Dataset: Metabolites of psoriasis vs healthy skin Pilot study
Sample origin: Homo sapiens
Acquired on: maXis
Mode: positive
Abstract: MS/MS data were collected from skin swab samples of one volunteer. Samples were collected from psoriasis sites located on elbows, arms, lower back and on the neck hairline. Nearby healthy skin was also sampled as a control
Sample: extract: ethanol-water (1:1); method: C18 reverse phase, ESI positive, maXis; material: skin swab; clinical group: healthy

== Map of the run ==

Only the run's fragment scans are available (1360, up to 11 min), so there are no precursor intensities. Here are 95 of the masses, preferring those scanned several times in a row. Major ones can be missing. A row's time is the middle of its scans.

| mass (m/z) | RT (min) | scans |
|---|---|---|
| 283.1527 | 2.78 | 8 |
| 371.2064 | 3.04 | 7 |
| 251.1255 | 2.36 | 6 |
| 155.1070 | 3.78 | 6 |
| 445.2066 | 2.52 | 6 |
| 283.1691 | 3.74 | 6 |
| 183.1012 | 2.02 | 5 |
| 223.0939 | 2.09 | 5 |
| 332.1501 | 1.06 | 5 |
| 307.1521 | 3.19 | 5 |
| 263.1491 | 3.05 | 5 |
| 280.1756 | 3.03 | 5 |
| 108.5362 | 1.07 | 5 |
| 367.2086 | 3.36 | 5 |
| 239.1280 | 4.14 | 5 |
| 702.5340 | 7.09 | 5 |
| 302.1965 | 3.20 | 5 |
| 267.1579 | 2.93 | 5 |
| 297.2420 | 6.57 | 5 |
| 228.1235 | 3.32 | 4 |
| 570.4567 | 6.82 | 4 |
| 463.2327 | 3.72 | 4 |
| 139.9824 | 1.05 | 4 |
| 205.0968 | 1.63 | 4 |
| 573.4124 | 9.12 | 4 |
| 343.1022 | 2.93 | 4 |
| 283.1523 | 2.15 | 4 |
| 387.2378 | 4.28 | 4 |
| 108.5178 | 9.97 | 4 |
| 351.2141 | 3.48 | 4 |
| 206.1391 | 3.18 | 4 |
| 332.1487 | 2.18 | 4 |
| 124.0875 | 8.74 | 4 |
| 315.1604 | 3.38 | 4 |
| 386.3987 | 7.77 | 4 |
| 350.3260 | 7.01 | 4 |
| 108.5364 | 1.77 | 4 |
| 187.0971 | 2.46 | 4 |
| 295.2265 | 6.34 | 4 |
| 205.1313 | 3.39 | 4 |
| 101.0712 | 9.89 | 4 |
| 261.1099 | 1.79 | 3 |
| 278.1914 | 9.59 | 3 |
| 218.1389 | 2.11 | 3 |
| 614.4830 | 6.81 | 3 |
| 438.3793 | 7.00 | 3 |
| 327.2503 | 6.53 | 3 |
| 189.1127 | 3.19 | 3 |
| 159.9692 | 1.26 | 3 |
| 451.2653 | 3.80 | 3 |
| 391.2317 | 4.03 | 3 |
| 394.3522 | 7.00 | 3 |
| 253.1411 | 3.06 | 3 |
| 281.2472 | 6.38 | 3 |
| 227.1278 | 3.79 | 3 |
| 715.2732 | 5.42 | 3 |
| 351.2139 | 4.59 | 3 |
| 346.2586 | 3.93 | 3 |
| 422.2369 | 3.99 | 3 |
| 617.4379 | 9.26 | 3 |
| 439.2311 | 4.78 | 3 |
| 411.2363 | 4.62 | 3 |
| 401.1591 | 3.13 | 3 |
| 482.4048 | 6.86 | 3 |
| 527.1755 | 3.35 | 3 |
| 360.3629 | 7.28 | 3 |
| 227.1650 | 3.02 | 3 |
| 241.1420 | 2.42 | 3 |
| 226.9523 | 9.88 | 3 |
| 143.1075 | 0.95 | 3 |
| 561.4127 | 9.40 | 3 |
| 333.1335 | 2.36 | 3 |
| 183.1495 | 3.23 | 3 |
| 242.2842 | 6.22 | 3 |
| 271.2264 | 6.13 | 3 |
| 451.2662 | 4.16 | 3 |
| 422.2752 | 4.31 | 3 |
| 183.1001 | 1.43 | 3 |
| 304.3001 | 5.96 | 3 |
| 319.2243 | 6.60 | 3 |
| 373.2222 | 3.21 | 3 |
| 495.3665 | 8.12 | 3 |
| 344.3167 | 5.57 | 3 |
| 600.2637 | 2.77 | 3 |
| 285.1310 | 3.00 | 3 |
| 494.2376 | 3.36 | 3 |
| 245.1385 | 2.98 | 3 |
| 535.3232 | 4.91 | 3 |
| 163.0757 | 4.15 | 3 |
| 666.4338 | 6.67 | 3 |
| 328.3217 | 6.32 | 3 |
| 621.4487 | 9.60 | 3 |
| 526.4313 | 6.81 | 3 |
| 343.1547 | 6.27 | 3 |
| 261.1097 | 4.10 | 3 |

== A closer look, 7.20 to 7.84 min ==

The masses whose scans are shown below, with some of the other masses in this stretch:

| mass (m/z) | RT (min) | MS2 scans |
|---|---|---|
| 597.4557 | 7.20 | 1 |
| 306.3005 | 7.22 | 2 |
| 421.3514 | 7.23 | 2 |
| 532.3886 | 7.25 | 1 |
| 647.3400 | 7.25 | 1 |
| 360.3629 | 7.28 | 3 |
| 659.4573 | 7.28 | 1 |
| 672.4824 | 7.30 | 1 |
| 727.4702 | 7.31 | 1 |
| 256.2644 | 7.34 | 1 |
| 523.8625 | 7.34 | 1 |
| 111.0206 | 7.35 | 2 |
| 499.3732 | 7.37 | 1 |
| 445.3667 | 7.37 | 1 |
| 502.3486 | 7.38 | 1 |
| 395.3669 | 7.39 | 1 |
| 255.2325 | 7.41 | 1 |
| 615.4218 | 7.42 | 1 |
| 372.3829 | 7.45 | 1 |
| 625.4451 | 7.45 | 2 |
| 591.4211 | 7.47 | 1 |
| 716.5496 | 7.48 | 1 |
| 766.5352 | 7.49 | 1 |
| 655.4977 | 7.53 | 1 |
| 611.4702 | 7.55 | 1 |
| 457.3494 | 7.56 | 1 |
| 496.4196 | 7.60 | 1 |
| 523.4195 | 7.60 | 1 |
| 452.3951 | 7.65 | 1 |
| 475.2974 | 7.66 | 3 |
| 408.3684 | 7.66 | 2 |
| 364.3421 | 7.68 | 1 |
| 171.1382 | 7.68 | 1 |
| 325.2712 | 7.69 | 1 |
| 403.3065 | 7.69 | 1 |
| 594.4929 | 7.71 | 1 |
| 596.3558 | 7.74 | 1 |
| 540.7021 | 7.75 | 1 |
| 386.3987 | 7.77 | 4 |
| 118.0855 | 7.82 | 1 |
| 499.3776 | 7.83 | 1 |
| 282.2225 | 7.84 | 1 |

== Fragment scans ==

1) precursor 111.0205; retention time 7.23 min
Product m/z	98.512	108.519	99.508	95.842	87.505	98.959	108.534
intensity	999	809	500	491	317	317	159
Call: Tentative composition C2H8O3P+. This scan alone may not settle the call. Much of the strong signal is not assigned to this ion.

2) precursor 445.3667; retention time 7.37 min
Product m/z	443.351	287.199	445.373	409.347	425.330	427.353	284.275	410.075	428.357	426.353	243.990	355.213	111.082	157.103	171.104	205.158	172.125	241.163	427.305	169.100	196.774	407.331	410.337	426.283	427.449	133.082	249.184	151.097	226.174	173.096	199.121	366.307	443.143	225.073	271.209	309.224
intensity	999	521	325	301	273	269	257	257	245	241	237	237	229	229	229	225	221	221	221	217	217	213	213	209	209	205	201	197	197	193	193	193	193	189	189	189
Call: Tentative composition C29H49O3+. This scan alone may not settle the call. Much of the strong signal is not assigned to this ion.

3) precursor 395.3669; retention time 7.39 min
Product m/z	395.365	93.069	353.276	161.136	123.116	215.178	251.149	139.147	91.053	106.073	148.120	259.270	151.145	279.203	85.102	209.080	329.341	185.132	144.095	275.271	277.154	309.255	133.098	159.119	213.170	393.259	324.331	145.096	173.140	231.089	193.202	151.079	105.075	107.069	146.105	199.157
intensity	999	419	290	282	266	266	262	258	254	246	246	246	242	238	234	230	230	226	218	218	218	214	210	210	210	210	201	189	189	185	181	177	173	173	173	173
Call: Tentative composition C29H47+. This scan alone may not settle the call. Much of the strong signal is not assigned to this ion.

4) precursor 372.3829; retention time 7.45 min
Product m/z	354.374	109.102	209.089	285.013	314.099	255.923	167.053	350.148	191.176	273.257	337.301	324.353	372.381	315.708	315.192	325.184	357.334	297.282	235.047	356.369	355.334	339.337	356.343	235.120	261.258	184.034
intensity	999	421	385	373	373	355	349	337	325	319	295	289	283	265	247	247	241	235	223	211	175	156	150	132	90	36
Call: Tentative composition C23H50NO2+. This scan alone may not settle the call. Much of the strong signal is not assigned to this ion.

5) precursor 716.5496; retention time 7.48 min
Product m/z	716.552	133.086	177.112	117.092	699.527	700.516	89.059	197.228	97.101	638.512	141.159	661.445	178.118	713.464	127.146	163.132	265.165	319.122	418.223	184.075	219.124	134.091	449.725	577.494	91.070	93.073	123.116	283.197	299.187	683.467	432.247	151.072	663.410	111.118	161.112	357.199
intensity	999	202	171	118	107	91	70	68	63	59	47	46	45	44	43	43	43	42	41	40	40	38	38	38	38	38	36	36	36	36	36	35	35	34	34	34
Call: Tentative composition C36H78NO12+. This scan alone may not settle the call.

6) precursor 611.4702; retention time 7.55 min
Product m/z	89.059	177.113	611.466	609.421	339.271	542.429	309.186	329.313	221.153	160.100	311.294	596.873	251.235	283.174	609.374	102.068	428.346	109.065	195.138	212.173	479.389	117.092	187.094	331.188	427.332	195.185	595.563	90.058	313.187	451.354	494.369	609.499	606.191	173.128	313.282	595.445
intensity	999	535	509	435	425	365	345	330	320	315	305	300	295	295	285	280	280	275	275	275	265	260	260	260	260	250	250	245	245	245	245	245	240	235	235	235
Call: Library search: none. No confident formula. Small ions: 117.092 C6H13O2+, 109.065 C7H9O+, 89.059 C4H9O2+. Possible markers: 89.059 (polyethylene glycol unit).

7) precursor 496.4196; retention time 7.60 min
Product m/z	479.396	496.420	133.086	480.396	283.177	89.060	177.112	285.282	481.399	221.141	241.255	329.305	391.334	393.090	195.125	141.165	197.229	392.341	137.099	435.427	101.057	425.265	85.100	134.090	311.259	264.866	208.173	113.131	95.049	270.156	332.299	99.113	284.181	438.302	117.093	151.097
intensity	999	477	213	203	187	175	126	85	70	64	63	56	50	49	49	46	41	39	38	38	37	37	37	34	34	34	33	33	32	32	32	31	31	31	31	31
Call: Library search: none. No confident formula. Small ions: 133.086 C6H13O3+, 89.060 C4H9O2+. Possible markers: 133.086 (polyethylene glycol unit), 89.060 (polyethylene glycol unit).

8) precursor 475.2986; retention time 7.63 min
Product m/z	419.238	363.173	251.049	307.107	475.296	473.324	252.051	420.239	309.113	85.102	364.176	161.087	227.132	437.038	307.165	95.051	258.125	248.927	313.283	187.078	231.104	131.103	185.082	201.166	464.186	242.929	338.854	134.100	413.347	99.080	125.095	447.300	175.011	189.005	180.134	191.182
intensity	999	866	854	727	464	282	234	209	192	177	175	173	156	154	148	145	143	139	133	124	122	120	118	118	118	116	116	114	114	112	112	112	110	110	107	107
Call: Tentative composition C28H44O4P+. This scan alone may not settle the call.

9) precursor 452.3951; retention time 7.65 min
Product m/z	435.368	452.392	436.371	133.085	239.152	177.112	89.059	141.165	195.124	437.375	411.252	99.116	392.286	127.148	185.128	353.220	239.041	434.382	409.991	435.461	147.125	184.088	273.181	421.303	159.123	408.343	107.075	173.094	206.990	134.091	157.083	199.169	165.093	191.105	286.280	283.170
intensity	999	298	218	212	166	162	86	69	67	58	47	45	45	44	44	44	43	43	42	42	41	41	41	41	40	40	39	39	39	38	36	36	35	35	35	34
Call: Tentative composition C24H54NO6+. This scan alone may not settle the call.
Annotated peaks:
452.392: precursor
435.368: C24H51O6+ (loss of NH3)
434.382: C24H52NO5+ (loss of H2O)
141.165: C10H21+
127.148: C9H19+
Candidates for C24H50O6 [M+NH4]+, with the chance of each:
CCCCCCCCCCCCCCOCCOCCOCCOCCOCCO (24%)
none of these (76%)

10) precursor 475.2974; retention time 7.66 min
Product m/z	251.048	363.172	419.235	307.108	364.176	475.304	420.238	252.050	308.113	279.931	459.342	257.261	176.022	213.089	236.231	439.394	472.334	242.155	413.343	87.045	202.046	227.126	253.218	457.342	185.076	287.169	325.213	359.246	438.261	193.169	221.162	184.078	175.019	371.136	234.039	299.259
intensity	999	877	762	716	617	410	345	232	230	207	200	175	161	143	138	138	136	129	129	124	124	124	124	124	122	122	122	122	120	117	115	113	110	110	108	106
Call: Likely formula C28H43O4P ([M+H]+, ion C28H44O4P+).

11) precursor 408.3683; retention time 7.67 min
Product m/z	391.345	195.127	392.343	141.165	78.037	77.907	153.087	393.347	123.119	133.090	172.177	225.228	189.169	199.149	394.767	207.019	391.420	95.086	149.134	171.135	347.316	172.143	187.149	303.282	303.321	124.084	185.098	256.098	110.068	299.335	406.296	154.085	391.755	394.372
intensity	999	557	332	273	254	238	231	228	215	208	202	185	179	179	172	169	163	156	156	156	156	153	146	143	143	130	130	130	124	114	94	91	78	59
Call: Tentative composition C22H50NO5+. This scan alone may not settle the call. Much of the strong signal is not assigned to this ion.

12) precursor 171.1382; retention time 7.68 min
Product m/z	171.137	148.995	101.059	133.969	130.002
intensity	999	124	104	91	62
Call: Tentative composition C10H19O2+.

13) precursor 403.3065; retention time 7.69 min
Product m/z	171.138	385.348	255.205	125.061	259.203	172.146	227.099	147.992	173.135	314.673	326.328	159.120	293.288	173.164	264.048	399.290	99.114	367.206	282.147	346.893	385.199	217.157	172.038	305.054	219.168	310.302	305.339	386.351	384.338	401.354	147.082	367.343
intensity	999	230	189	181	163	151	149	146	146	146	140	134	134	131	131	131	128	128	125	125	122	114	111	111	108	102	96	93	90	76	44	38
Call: Tentatively Triethylene glycol bis(2-ethylhexanoate), CCCCC(CC)C(=O)OCCOCCOCCOC(=O)C(CC)CCCC or a related isomer (C22H42O6, [M+H]+). Much of the strong signal is not assigned to this ion.

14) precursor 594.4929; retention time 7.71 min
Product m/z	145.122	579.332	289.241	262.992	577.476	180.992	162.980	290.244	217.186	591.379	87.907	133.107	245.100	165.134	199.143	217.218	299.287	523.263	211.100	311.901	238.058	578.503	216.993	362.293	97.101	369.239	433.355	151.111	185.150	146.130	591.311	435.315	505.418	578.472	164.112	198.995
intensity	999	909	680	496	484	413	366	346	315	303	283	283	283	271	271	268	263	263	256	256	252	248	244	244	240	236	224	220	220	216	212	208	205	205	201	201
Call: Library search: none. No confident formula. Small ions: 145.122 C8H17O2+, 97.101 C7H13+.

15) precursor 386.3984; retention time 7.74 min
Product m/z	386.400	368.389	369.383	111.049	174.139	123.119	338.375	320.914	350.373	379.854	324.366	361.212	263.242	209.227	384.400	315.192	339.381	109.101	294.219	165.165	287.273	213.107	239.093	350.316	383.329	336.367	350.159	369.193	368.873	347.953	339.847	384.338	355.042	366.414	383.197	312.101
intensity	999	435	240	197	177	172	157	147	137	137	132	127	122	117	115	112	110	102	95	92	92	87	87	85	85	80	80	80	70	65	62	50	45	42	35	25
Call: Tentative composition C24H52NO2+. This scan alone may not settle the call.

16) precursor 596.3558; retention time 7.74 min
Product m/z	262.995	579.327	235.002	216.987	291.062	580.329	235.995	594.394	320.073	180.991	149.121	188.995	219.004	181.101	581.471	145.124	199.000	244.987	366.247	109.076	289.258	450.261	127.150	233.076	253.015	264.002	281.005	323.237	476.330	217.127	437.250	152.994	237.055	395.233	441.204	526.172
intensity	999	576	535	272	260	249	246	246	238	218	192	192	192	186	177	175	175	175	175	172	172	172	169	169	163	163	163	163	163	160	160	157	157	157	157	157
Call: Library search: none. No confident formula. Small ions: 109.076 C6H9N2+.

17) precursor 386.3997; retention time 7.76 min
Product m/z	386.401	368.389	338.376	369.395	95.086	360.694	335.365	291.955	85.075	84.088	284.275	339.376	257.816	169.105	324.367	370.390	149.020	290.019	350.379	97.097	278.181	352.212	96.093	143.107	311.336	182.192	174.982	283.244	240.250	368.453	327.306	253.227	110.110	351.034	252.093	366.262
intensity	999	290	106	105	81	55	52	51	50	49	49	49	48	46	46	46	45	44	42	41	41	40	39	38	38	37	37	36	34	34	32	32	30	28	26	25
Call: Composition C24H52NO2+; not identified further.

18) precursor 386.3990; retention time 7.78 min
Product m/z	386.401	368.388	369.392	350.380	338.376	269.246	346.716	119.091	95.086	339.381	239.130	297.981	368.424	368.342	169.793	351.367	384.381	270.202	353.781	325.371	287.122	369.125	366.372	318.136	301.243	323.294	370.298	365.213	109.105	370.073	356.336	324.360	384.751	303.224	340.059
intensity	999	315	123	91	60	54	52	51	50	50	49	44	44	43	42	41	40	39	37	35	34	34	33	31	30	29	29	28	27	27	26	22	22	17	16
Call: Tentative composition C24H52NO2+.

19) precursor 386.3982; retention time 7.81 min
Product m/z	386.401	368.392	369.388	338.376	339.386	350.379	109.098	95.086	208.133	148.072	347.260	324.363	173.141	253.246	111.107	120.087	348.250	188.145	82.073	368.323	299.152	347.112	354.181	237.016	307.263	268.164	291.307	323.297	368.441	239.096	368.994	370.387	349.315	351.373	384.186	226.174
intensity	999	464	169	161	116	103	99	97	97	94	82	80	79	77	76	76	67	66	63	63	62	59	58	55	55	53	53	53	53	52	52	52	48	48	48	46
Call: Composition C24H52NO2+; not identified further. This scan alone may not settle the call.

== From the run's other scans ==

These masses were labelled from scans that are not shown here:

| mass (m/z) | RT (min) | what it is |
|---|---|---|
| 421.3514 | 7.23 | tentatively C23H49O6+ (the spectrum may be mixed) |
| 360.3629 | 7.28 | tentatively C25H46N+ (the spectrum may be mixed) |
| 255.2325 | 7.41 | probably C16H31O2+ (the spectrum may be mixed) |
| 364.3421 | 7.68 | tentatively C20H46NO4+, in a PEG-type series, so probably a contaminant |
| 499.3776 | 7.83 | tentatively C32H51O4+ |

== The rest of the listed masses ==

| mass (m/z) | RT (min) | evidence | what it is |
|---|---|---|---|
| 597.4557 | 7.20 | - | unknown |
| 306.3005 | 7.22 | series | likely a PEG-type polymer or detergent, in a series with steps of C2H4O |
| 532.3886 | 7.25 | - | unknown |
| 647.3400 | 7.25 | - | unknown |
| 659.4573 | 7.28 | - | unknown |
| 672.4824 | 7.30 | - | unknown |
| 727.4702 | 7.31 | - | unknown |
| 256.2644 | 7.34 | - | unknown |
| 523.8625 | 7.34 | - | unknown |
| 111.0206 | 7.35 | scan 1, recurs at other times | tentatively C2H8O3P+ (the spectrum may be mixed) (perhaps background, or a peak's tail) |
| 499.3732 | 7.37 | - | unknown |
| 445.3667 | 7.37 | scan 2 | tentatively C29H49O3+ (the spectrum may be mixed) |
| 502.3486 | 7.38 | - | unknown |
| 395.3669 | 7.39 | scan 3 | tentatively C29H47+ (the spectrum may be mixed) |
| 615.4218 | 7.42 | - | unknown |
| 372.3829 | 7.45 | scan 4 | tentatively C23H50NO2+ (the spectrum may be mixed) |
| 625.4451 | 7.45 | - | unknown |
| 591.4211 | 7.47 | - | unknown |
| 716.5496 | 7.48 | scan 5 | tentatively C36H78NO12+ |
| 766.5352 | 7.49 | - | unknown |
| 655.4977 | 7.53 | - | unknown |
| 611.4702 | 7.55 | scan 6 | unknown |
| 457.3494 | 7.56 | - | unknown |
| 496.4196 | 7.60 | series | likely a PEG-type polymer or detergent, in a series with steps of C2H4O |
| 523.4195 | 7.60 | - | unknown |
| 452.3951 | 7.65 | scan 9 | tentatively C24H54NO6+, in a PEG-type series, so probably a contaminant |
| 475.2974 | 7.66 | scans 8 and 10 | probably C28H43O4P [M+H]+ |
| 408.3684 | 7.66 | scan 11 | tentatively C22H50NO5+ (the spectrum may be mixed), in a PEG-type series, so probably a contaminant |
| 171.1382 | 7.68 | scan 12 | tentatively C10H19O2+ |
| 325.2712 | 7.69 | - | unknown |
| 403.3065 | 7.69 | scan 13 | tentatively Triethylene glycol bis(2-ethylhexanoate) or an isomer, C22H42O6 [M+H]+ (the spectrum may be mixed), usually a lab contaminant |
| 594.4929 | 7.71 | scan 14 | unknown |
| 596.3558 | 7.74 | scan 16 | unknown |
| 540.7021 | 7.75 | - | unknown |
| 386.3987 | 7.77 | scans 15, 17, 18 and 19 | tentatively C24H52NO2+ |
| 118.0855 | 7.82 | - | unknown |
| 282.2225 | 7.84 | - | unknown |